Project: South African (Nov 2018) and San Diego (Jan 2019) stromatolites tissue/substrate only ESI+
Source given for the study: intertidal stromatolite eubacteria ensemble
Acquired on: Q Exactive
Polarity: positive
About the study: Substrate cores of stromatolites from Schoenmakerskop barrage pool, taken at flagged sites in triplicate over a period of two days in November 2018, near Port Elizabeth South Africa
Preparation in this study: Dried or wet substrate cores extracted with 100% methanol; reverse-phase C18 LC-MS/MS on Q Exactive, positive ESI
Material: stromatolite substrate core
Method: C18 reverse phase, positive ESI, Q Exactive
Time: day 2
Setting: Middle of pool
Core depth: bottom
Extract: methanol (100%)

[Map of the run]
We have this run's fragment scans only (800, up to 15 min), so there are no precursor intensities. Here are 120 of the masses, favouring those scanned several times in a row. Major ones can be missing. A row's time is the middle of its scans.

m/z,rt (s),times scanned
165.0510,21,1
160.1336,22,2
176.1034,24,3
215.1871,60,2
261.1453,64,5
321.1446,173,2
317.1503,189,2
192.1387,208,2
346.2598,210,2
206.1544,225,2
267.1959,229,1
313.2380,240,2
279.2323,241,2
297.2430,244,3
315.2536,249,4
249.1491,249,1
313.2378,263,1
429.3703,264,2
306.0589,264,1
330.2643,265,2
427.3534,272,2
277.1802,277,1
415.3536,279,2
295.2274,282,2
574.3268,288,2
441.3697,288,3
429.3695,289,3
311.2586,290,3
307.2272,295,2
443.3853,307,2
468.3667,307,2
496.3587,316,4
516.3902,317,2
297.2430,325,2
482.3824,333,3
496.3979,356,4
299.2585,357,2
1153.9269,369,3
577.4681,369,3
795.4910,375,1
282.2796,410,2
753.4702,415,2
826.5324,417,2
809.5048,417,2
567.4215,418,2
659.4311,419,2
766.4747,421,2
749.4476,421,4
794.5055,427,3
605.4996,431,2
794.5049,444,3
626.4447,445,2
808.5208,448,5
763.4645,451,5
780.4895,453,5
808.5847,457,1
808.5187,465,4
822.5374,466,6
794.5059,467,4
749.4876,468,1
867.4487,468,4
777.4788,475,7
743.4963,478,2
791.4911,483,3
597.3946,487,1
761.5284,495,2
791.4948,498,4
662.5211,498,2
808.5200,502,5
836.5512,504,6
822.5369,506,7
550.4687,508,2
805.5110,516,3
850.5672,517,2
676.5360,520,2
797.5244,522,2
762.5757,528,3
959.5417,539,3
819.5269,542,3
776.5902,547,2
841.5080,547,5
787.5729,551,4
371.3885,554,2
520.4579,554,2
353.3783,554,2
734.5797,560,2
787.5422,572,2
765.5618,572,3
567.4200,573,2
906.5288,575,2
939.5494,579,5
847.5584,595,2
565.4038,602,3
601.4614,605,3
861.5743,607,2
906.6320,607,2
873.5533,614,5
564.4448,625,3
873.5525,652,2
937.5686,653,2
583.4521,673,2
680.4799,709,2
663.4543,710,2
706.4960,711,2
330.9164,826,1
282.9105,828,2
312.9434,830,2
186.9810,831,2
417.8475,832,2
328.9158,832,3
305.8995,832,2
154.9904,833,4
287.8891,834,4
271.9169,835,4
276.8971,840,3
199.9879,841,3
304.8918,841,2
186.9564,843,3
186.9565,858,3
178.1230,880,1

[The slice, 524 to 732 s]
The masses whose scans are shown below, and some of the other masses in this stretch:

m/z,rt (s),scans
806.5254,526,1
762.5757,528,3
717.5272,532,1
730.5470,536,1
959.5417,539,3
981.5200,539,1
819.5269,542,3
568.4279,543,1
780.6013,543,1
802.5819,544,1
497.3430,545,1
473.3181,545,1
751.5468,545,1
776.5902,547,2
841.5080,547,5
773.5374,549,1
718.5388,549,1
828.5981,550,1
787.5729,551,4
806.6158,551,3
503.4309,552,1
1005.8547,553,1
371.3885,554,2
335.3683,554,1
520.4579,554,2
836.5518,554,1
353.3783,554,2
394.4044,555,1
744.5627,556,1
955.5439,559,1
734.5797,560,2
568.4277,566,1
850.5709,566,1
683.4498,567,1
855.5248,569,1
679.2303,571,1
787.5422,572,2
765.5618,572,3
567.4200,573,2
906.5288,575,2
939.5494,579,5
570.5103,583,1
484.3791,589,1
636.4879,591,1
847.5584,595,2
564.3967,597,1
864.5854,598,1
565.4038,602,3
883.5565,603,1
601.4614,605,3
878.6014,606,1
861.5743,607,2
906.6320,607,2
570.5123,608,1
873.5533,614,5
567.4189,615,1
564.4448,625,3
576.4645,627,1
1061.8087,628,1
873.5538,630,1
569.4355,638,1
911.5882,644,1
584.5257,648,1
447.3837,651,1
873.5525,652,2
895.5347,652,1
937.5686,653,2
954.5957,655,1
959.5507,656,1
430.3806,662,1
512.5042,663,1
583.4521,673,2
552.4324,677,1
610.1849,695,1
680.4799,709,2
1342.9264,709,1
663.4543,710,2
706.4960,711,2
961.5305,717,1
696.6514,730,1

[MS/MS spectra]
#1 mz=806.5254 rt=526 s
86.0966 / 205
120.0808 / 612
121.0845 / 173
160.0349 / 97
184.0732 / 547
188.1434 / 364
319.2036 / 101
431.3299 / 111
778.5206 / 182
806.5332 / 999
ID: Low-mass fragments fit 120.0808 C8H10N+, 86.0966 C5H12N+. Possible markers: 120.0808 (phenylalanine immonium).

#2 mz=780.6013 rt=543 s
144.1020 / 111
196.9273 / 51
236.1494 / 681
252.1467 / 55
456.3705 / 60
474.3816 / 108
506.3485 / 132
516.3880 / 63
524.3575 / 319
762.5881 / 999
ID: Losses from the precursor: H2O to 762.5881. Low-mass fragments fit 144.1020 C7H14NO2+.

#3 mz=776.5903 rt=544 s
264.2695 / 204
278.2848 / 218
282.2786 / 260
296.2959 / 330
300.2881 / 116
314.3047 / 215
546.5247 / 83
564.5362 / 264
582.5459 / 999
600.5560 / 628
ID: Ion C42H82NO11+, likely [M+H]+ of C42H81NO11; structure open. Confidence 0.91.
Fragment ions:
  264.2695 C18H34N+
  278.2848 C19H36N+
  282.2786 C18H36NO+
  296.2959 C19H38NO+
  314.3047 C19H40NO2+
  546.5247 C36H68NO2+
  564.5362 C36H70NO3+
  582.5459 C36H72NO4+
  600.5560 C36H74NO5+

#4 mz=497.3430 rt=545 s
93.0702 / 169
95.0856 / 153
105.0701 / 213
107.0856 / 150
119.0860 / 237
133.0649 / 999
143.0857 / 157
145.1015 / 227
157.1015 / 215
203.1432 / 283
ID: Tentatively CC(C=O)=CC=CC(C)=CC=CC(C)=CC=CC=C(C)C=CC=C(C)C=CC1=C(C)C(=O)CCC1(C)C or a related isomer (C35H44O2, [M+H]+). Confidence 0.52.
Fragment ions:
  93.0702 C7H9+
  95.0856 C7H11+
  105.0701 C8H9+
  107.0856 C8H11+
  119.0860 C9H11+
  133.0649 C9H9O+
  143.0857 C11H11+
  145.1015 C11H13+
  157.1015 C12H13+
  203.1432 C14H19O+
Ranked candidates:
  CC(C=O)=CC=CC(C)=CC=CC(C)=CC=CC=C(C)C=CC=C(C)C=CC1=C(C)C(=O)CCC1(C)C as [M+H]+: 0.26
  CC(C=CC=C(C)C=CC(=O)C(C)(C)O)=CC=CC=C(C)C=CC=C(C)C=CC1=C(C)C(=O)CCC1(C)C as [M+H-H2O]+: 0.05
  CC(=O)C=CC=CC(C)=CC=CC(C)=CC=CC=C(C)C=CC=C(C)C=CC1=C(C)C(=O)CCC1(C)C as [M+H]+ (in silico): 0.05
  none of these: 0.64

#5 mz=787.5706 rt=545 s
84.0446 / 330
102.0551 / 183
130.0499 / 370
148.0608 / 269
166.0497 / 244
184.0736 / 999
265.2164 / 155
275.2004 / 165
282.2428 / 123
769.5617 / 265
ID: Losses from the precursor: H2O to 769.5617. Low-mass fragments fit 130.0499 C5H8NO3+, 102.0551 C4H8NO2+, 84.0446 C4H6NO+. Possible markers: 84.0446 (glutamate or glutamine fragment).

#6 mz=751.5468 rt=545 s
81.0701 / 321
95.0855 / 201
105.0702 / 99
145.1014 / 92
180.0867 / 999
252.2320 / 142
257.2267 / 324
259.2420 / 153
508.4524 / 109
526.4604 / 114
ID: Low-mass fragments fit 145.1014 C11H13+, 105.0702 C8H9+, 95.0855 C7H11+, 81.0701 C6H9+. Ranked ion formulas (unconfirmed): C42H75N2O9+, score 0.27.

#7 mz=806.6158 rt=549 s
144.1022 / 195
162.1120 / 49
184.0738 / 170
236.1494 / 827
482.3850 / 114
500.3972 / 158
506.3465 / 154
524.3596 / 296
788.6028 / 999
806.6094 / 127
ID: Losses from the precursor: H2O to 788.6028. Low-mass fragments fit 144.1022 C7H14NO2+.

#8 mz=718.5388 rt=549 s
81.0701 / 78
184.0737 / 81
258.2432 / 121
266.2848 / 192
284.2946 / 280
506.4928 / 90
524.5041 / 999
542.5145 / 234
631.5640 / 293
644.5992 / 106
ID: Ion formula probably C39H77NO8P+. A better scan would help confirm this. Confidence 0.63.
Fragment ions:
  81.0701 C6H9+
  184.0737 C5H15NO4P+
  258.2432 C15H32NO2+
  266.2848 C18H36N+
  284.2946 C18H38NO+
  506.4928 C33H64NO2+
  524.5041 C33H66NO3+
  542.5145 C33H68NO4+

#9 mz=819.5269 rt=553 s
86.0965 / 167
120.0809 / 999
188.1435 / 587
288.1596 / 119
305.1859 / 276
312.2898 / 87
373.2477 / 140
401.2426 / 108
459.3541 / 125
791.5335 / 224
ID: Ion C47H71N4O8+, likely [M+H]+ of C47H70N4O8; structure open. Confidence 0.75.
Fragment ions:
  86.0965 C5H12N+
  120.0809 C8H10N+
  188.1435 C13H18N+
  288.1596 C17H22NO3+
  305.1859 C17H25N2O3+
  312.2898 C19H38NO2+
  373.2477 C22H33N2O3+
  401.2426 C23H33N2O4+
  459.3541 C23H47N4O5+
  791.5335 C46H71N4O7+

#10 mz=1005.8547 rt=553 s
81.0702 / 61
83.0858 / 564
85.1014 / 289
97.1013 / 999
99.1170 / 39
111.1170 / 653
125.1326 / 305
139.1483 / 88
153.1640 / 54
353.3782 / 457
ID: Ion C58H117O12+, likely [2M+H]+ of C29H58O6; structure open. Another ion of the same compound would help confirm this. Confidence 0.83.
Fragment ions:
  81.0702 C6H9+
  83.0858 C6H11+
  85.1014 C6H13+
  97.1013 C7H13+
  111.1170 C8H15+
  125.1326 C9H17+
  139.1483 C10H19+
  153.1640 C11H21+
  353.3782 C24H49O+

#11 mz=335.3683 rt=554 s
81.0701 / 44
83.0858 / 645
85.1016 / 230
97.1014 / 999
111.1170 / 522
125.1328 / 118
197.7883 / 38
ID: Ion formula probably C24H47+. Confidence 0.89.
Fragment ions:
  81.0701 C6H9+
  83.0858 C6H11+
  85.1016 C6H13+
  97.1014 C7H13+
  111.1170 C8H15+
  125.1328 C9H17+

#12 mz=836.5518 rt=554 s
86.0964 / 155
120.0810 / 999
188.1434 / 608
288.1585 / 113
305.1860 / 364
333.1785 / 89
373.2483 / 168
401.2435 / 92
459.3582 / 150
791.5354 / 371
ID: Low-mass fragments fit 120.0810 C8H10N+, 86.0964 C5H12N+. Possible markers: 120.0810 (phenylalanine immonium), 86.0964 (leucine or isoleucine immonium).

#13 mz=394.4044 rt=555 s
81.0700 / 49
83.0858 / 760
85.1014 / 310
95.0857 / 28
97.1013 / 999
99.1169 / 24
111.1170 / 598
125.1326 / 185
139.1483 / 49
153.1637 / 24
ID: Ion formula C26H52NO+; adduct and structure open. Confidence 0.98.
Fragment ions:
  81.0700 C6H9+
  83.0858 C6H11+
  85.1014 C6H13+
  97.1013 C7H13+
  111.1170 C8H15+
  125.1326 C9H17+
  139.1483 C10H19+

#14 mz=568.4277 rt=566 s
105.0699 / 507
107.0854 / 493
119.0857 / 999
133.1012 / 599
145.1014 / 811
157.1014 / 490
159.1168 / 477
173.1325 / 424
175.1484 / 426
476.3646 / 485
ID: Low-mass fragments fit 173.1325 C13H17+, 159.1168 C12H15+, 157.1014 C12H13+, 145.1014 C11H13+, 133.1012 C10H13+, 119.0857 C9H11+, 107.0854 C8H11+, 105.0699 C8H9+. Ranked ion formulas (unconfirmed): C36H59NO2P+, score 0.11.

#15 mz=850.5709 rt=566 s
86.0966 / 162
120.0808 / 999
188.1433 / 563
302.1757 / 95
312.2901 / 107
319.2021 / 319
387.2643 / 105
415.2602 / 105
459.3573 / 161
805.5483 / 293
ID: Ion formula probably C48H76N5O8+. Another ion of the same compound would help confirm this. Confidence 0.77.
Fragment ions:
  86.0966 C5H12N+
  120.0808 C8H10N+
  188.1433 C13H18N+
  302.1757 C18H24NO3+
  312.2901 C19H38NO2+
  319.2021 C18H27N2O3+
  387.2643 C23H35N2O3+
  415.2602 C24H35N2O4+
  459.3573 C28H47N2O3+
  805.5483 C47H73N4O7+

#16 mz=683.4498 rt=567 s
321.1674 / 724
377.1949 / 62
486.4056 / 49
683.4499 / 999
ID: Ion formula probably C39H64NaO8+. Confidence 0.62.
Fragment ions:
  321.1674 C16H26NaO5+
  683.4499 precursor

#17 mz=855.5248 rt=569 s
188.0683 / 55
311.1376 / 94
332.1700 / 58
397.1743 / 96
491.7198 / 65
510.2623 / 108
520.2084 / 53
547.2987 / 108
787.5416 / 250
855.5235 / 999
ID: Ion C48H72N4NaO8+, likely [M+Na]+ of C48H72N4O8; structure open. Another ion of the same compound would help confirm this. Confidence 0.87.
Fragment ions:
  188.0683 C9H11NNaO2+
  547.2987 C27H44N2NaO8+
  787.5416 C47H71N4O6+
  855.5235 precursor

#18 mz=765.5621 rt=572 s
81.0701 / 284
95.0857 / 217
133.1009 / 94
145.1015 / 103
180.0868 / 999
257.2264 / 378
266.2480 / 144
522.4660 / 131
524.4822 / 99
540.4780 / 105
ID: Low-mass fragments fit 145.1015 C11H13+, 133.1009 C10H13+, 95.0857 C7H11+, 81.0701 C6H9+.

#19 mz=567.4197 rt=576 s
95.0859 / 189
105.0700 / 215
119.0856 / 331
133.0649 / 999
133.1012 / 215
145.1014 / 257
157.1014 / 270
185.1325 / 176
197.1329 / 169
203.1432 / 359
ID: Ion C40H55O2+, likely [M+H]+ of C40H54O2; structure open. Confidence 0.94.
Fragment ions:
  95.0859 C7H11+
  105.0700 C8H9+
  119.0856 C9H11+
  133.0649 C9H9O+
  133.1012 C10H13+
  145.1014 C11H13+
  157.1014 C12H13+
  185.1325 C14H17+
  197.1329 C15H17+
  203.1432 C14H19O+
Ranked candidates for C40H54O2 [M+H]+:
  3'-Hydroxyechinenone, CC(C=CC=C(C)C=CC1=C(C)CC(O)CC1(C)C)=CC=CC=C(C)C=CC=C(C)C=CC1=C(C)C(=O)CCC1(C)C: 0.17
  4'-hydroxyechinenone, CC(C=CC=C(C)C=CC1=C(C)C(=O)CCC1(C)C)=CC=CC=C(C)C=CC=C(C)C=CC1=C(C)C(O)CCC1(C)C: 0.10
  CC(C=CC=C(C)C=CC1=C(C)C(=O)CCC1(C)C)=CC=CC=C(C)C=CC=C(C)C=CC1=C(C)CCC(O)C1(C)C: 0.04
  none of these: 0.69

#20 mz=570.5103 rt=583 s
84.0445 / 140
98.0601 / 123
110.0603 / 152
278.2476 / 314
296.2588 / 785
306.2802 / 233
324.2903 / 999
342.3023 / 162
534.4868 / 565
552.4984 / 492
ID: Tentatively the lipid Cer 34:1;O4 (C34H67NO5, [M+H]+). Confidence 0.79.
Fragment ions:
  84.0445 C4H6NO+
  98.0601 C5H8NO+
  110.0603 C6H8NO+
  278.2476 C18H32NO+
  296.2588 C18H34NO2+
  306.2802 C20H36NO+
  324.2903 C20H38NO2+
  342.3023 C20H40NO3+
  534.4868 C34H64NO3+
  552.4984 C34H66NO4+

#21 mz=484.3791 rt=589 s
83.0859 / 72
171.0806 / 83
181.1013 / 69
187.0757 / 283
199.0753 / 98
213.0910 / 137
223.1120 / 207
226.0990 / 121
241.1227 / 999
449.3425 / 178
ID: Ion formula C31H50NO3+; adduct and structure open. Confidence 0.98. Class: Prenol lipids.
Fragment ions:
  83.0859 C6H11+
  171.0806 C12H11O+
  181.1013 C14H13+
  187.0757 C12H11O2+
  199.0753 C13H11O2+
  213.0910 C14H13O2+
  223.1120 C16H15O+
  226.0990 C15H14O2+•
  241.1227 C16H17O2+
  449.3425 C31H45O2+

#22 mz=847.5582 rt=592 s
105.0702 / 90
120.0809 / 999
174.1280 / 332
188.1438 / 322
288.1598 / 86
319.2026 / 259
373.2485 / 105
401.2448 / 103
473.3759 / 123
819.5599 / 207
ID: Losses from the precursor: CO to 819.5599. Low-mass fragments fit 174.1280 C12H16N+, 120.0809 C8H10N+, 105.0702 C8H9+. Possible markers: 120.0809 (phenylalanine immonium).

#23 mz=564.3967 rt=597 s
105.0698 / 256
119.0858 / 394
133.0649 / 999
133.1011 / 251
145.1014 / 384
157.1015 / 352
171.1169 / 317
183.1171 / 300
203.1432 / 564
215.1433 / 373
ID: Low-mass fragments fit 171.1169 C13H15+, 157.1015 C12H13+, 145.1014 C11H13+, 133.1011 C10H13+, 119.0858 C9H11+, 105.0698 C8H9+.

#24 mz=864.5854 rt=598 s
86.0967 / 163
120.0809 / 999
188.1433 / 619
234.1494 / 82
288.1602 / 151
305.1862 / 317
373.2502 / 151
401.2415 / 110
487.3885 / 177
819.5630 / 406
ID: Losses from the precursor: CH3NO to 819.5630. Low-mass fragments fit 120.0809 C8H10N+, 86.0967 C5H12N+. Possible markers: 120.0809 (phenylalanine immonium), 86.0967 (leucine or isoleucine immonium).

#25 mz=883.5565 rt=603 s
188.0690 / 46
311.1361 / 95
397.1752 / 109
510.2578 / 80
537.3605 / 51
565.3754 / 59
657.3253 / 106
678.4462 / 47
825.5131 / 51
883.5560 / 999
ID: Ion C50H76N4NaO8+, likely [M+Na]+ of C50H76N4O8; structure open. Another ion of the same compound would help confirm this. Confidence 0.77.
Fragment ions:
  188.0690 C9H11NNaO2+
  657.3253 C35H46N4NaO7+
  883.5560 precursor

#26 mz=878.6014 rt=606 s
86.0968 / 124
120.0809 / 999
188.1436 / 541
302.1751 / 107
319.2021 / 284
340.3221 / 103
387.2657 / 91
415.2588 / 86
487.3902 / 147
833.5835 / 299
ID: Comes out with scan 25, and together they fit one molecule, C50H76N4O8, as [M+Na]+ there and [M+NH4]+ here. The ion is then C50H80N5O8+.
Fragment ions:
  86.0968 C5H12N+
  120.0809 C8H10N+
  188.1436 C13H18N+
  302.1751 C18H24NO3+
  319.2021 C18H27N2O3+
  340.3221 C21H42NO2+
  387.2657 C23H35N2O3+
  415.2588 C24H35N2O4+
  487.3902 C30H51N2O3+
  833.5835 C49H77N4O7+

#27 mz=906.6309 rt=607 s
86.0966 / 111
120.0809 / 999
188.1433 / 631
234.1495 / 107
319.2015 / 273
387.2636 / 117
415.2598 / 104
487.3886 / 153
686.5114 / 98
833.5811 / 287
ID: Low-mass fragments fit 120.0809 C8H10N+, 86.0966 C5H12N+. Possible markers: 120.0809 (phenylalanine immonium).

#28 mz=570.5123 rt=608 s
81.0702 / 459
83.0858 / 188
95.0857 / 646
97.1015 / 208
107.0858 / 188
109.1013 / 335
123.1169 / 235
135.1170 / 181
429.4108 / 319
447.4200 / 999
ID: Low-mass fragments fit 135.1170 C10H15+, 123.1169 C9H15+, 109.1013 C8H13+, 107.0858 C8H11+, 97.1015 C7H13+, 95.0857 C7H11+, 83.0858 C6H11+, 81.0702 C6H9+.

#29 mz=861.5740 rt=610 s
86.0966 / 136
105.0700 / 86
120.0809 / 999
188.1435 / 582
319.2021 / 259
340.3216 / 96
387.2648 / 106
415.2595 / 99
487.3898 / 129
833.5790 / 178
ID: Appears at about the same time as scan 25, and the two masses fit one molecule, C50H76N4O8, as [M+Na]+ there and [M+H]+ here. The ion is then C50H77N4O8+.
Fragment ions:
  86.0966 C5H12N+
  105.0700 C8H9+
  120.0809 C8H10N+
  188.1435 C13H18N+
  319.2021 C18H27N2O3+
  340.3216 C21H42NO2+
  387.2648 C23H35N2O3+
  415.2595 C24H35N2O4+
  487.3898 C30H51N2O3+
  833.5790 C49H77N4O7+

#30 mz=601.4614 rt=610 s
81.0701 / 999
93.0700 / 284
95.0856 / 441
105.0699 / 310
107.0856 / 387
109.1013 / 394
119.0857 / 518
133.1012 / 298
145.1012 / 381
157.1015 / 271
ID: Ranked ion formulas (unconfirmed): C41H61O3+, score 0.68. The first would be C41H60O3 as [M+H]+. Assuming C41H61O3+: assigned ions: 157.1015 C12H13+, 145.1012 C11H13+, 133.1012 C10H13+, 119.0857 C9H11+, 109.1013 C8H13+, 107.0856 C8H11+, 105.0699 C8H9+, 95.0856 C7H11+, 93.0700 C7H9+, 81.0701 C6H9+.

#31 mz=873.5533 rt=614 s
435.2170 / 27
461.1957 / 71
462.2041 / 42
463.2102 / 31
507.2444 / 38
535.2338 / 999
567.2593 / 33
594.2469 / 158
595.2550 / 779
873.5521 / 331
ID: Ion C54H73N4O6+, likely [M+H]+ of C54H72N4O6; structure open. Confidence 0.83.
Fragment ions:
  535.2338 C32H31N4O4+
  594.2469 C34H34N4O6+•
  595.2550 C34H35N4O6+
  873.5521 precursor

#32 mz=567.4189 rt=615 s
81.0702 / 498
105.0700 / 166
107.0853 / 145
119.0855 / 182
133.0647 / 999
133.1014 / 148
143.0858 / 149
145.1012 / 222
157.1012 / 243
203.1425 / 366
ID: Ion C40H55O2+, likely [M+H]+ of C40H54O2; structure open. Confidence 0.92.
Fragment ions:
  81.0702 C6H9+
  105.0700 C8H9+
  107.0853 C8H11+
  119.0855 C9H11+
  133.0647 C9H9O+
  133.1014 C10H13+
  143.0858 C11H11+
  145.1012 C11H13+
  157.1012 C12H13+
  203.1425 C14H19O+
Ranked candidates for C40H54O2 [M+H]+:
  3'-Hydroxyechinenone, CC(C=CC=C(C)C=CC1=C(C)CC(O)CC1(C)C)=CC=CC=C(C)C=CC=C(C)C=CC1=C(C)C(=O)CCC1(C)C: 0.17
  4'-hydroxyechinenone, CC(C=CC=C(C)C=CC1=C(C)C(=O)CCC1(C)C)=CC=CC=C(C)C=CC=C(C)C=CC1=C(C)C(O)CCC1(C)C: 0.10
  CC(C=CC=C(C)C=CC1=C(C)C(=O)CCC1(C)C)=CC=CC=C(C)C=CC=C(C)C=CC1=C(C)CCC(O)C1(C)C: 0.04
  none of these: 0.69

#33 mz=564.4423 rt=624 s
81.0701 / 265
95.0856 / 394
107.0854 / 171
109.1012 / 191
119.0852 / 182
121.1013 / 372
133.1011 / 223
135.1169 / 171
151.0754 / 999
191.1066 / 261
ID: Ion formula probably C37H58NO3+. Confidence 0.68.
Fragment ions:
  81.0701 C6H9+
  95.0856 C7H11+
  107.0854 C8H11+
  109.1012 C8H13+
  119.0852 C9H11+
  121.1013 C9H13+
  133.1011 C10H13+
  135.1169 C10H15+
  151.0754 C9H11O2+
  191.1066 C12H15O2+

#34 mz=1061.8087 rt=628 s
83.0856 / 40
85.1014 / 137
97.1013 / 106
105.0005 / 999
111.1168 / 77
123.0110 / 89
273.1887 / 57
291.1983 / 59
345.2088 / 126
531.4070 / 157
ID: Ion formula probably C60H117O10S2+. Confidence 0.58.
Fragment ions:
  83.0856 C6H11+
  85.1014 C6H13+
  97.1013 C7H13+
  105.0005 C3H5O2S+
  111.1168 C8H15+
  123.0110 C3H7O3S+
  273.1887 C15H29O2S+
  291.1983 C15H31O3S+
  345.2088 C18H33O4S+

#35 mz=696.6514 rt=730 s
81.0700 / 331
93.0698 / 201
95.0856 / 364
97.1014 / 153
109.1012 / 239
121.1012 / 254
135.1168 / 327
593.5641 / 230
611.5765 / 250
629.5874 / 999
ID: Ion C43H86NO5+, likely [M+NH4]+ of C43H82O5; structure open. Confidence 0.77.
Fragment ions:
  81.0700 C6H9+
  93.0698 C7H9+
  95.0856 C7H11+
  97.1014 C7H13+
  109.1012 C8H13+
  121.1012 C9H13+
  135.1168 C10H15+
  593.5641 C42H73O+
  611.5765 C42H75O2+
  629.5874 C42H77O3+

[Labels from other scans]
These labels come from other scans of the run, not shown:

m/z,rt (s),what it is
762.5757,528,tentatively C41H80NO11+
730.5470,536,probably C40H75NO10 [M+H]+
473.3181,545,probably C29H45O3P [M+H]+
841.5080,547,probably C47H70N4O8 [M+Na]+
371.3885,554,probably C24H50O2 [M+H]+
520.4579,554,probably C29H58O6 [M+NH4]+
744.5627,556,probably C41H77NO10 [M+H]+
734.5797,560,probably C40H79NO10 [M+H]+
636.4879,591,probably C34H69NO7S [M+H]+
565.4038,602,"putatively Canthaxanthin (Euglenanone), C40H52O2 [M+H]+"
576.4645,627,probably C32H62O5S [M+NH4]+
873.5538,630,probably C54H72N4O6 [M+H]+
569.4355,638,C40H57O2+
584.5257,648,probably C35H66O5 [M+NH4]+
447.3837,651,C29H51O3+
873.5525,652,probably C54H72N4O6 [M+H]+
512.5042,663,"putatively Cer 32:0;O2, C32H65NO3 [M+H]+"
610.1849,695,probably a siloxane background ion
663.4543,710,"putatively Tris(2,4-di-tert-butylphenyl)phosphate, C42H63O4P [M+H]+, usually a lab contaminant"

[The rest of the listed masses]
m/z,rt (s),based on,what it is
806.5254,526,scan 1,not assigned
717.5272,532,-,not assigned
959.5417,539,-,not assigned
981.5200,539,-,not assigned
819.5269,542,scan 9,probably C47H70N4O8 [M+H]+
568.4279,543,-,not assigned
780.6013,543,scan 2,not assigned
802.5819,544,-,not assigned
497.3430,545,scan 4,"tentatively CC(C=O)=CC=CC(C)=CC=CC(C)=CC=CC=C(C)C=CC=C(C)C=CC1=C(C)C(=O)CCC1(C)C or an isomer, C35H44O2 [M+H]+"
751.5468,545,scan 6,not assigned
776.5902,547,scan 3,probably C42H81NO11 [M+H]+
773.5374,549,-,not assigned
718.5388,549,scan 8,tentatively C39H77NO8P+
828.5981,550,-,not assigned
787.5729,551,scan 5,not assigned
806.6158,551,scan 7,not assigned
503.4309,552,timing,probably [M+H]+ of the molecule that gives 520.4579 (C29H58O6)
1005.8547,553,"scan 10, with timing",probably [2M+H]+ of the molecule that gives 520.4579 (C29H58O6)
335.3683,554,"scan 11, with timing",probably [M+H-2H2O]+ of the molecule that gives 371.3885 (C24H50O2)
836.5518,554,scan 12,not assigned
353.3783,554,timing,probably [M+H-H2O]+ of the molecule that gives 371.3885 (C24H50O2)
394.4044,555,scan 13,C26H52NO+
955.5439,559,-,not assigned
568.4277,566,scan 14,not assigned
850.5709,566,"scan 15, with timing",probably [M+NH4]+ of the molecule that gives 855.5248 (C48H72N4O8)
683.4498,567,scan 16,tentatively C39H64NaO8+
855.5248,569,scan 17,probably C48H72N4O8 [M+Na]+
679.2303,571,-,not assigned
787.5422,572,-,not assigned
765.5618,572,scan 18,not assigned
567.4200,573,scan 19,probably C40H54O2 [M+H]+
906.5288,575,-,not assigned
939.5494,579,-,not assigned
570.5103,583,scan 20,"tentatively Cer 34:1;O4, C34H67NO5 [M+H]+"
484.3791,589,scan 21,C31H50NO3+
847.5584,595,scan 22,not assigned
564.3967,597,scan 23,not assigned
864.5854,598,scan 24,not assigned
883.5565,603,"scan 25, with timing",probably [M+Na]+ of the molecule that gives 861.5743 (C50H76N4O8)
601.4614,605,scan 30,not assigned
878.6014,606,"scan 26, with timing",probably [M+NH4]+ of the molecule that gives 861.5743 (C50H76N4O8)
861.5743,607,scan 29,probably C50H76N4O8 [M+H]+
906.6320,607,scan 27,not assigned
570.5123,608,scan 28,not assigned
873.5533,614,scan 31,probably C54H72N4O6 [M+H]+
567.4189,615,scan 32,probably C40H54O2 [M+H]+
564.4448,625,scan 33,tentatively C37H58NO3+
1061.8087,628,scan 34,tentatively C60H117O10S2+
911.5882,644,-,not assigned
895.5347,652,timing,probably [M+Na]+ of the molecule that gives 873.5525 (C54H72N4O6)
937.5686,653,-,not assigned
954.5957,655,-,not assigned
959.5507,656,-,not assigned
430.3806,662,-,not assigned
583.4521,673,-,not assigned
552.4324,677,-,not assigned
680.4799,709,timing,"probably [M+NH4]+ of the molecule that gives 663.4543 (putatively Tris(2,4-di-tert-butylphenyl)phosphate), usually a lab contaminant"
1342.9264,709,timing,"probably [2M+NH4]+ of the molecule that gives 663.4543 (putatively Tris(2,4-di-tert-butylphenyl)phosphate), usually a lab contaminant"
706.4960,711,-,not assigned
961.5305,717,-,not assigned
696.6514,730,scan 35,probably C43H82O5 [M+NH4]+

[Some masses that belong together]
- At 554 s, 3 masses probably come from one molecule, C24H50O2: 371.3885 [M+H]+, 353.3783 [M+H-H2O]+ and 335.3683 [M+H-2H2O]+.
- At 554 s, 3 masses probably come from one molecule, C29H58O6: 520.4579 [M+NH4]+, 503.4309 [M+H]+ and 1005.8547 [2M+H]+.
- At 569 s, 2 masses probably come from one molecule, C48H72N4O8: 855.5248 [M+Na]+ and 850.5709 [M+NH4]+.
- At 607 s, 3 masses probably come from one molecule, C50H76N4O8: 861.5743 [M+H]+, 883.5565 [M+Na]+ and 878.6014 [M+NH4]+.
- At 652 s, 2 masses probably come from one molecule, C54H72N4O6: 873.5525 [M+H]+ and 895.5347 [M+Na]+.
- At 710 s, 3 masses probably come from one molecule, putatively Tris(2,4-di-tert-butylphenyl)phosphate (C42H63O4P), usually a lab contaminant: 663.4543 [M+H]+, 680.4799 [M+NH4]+ and 1342.9264 [2M+NH4]+.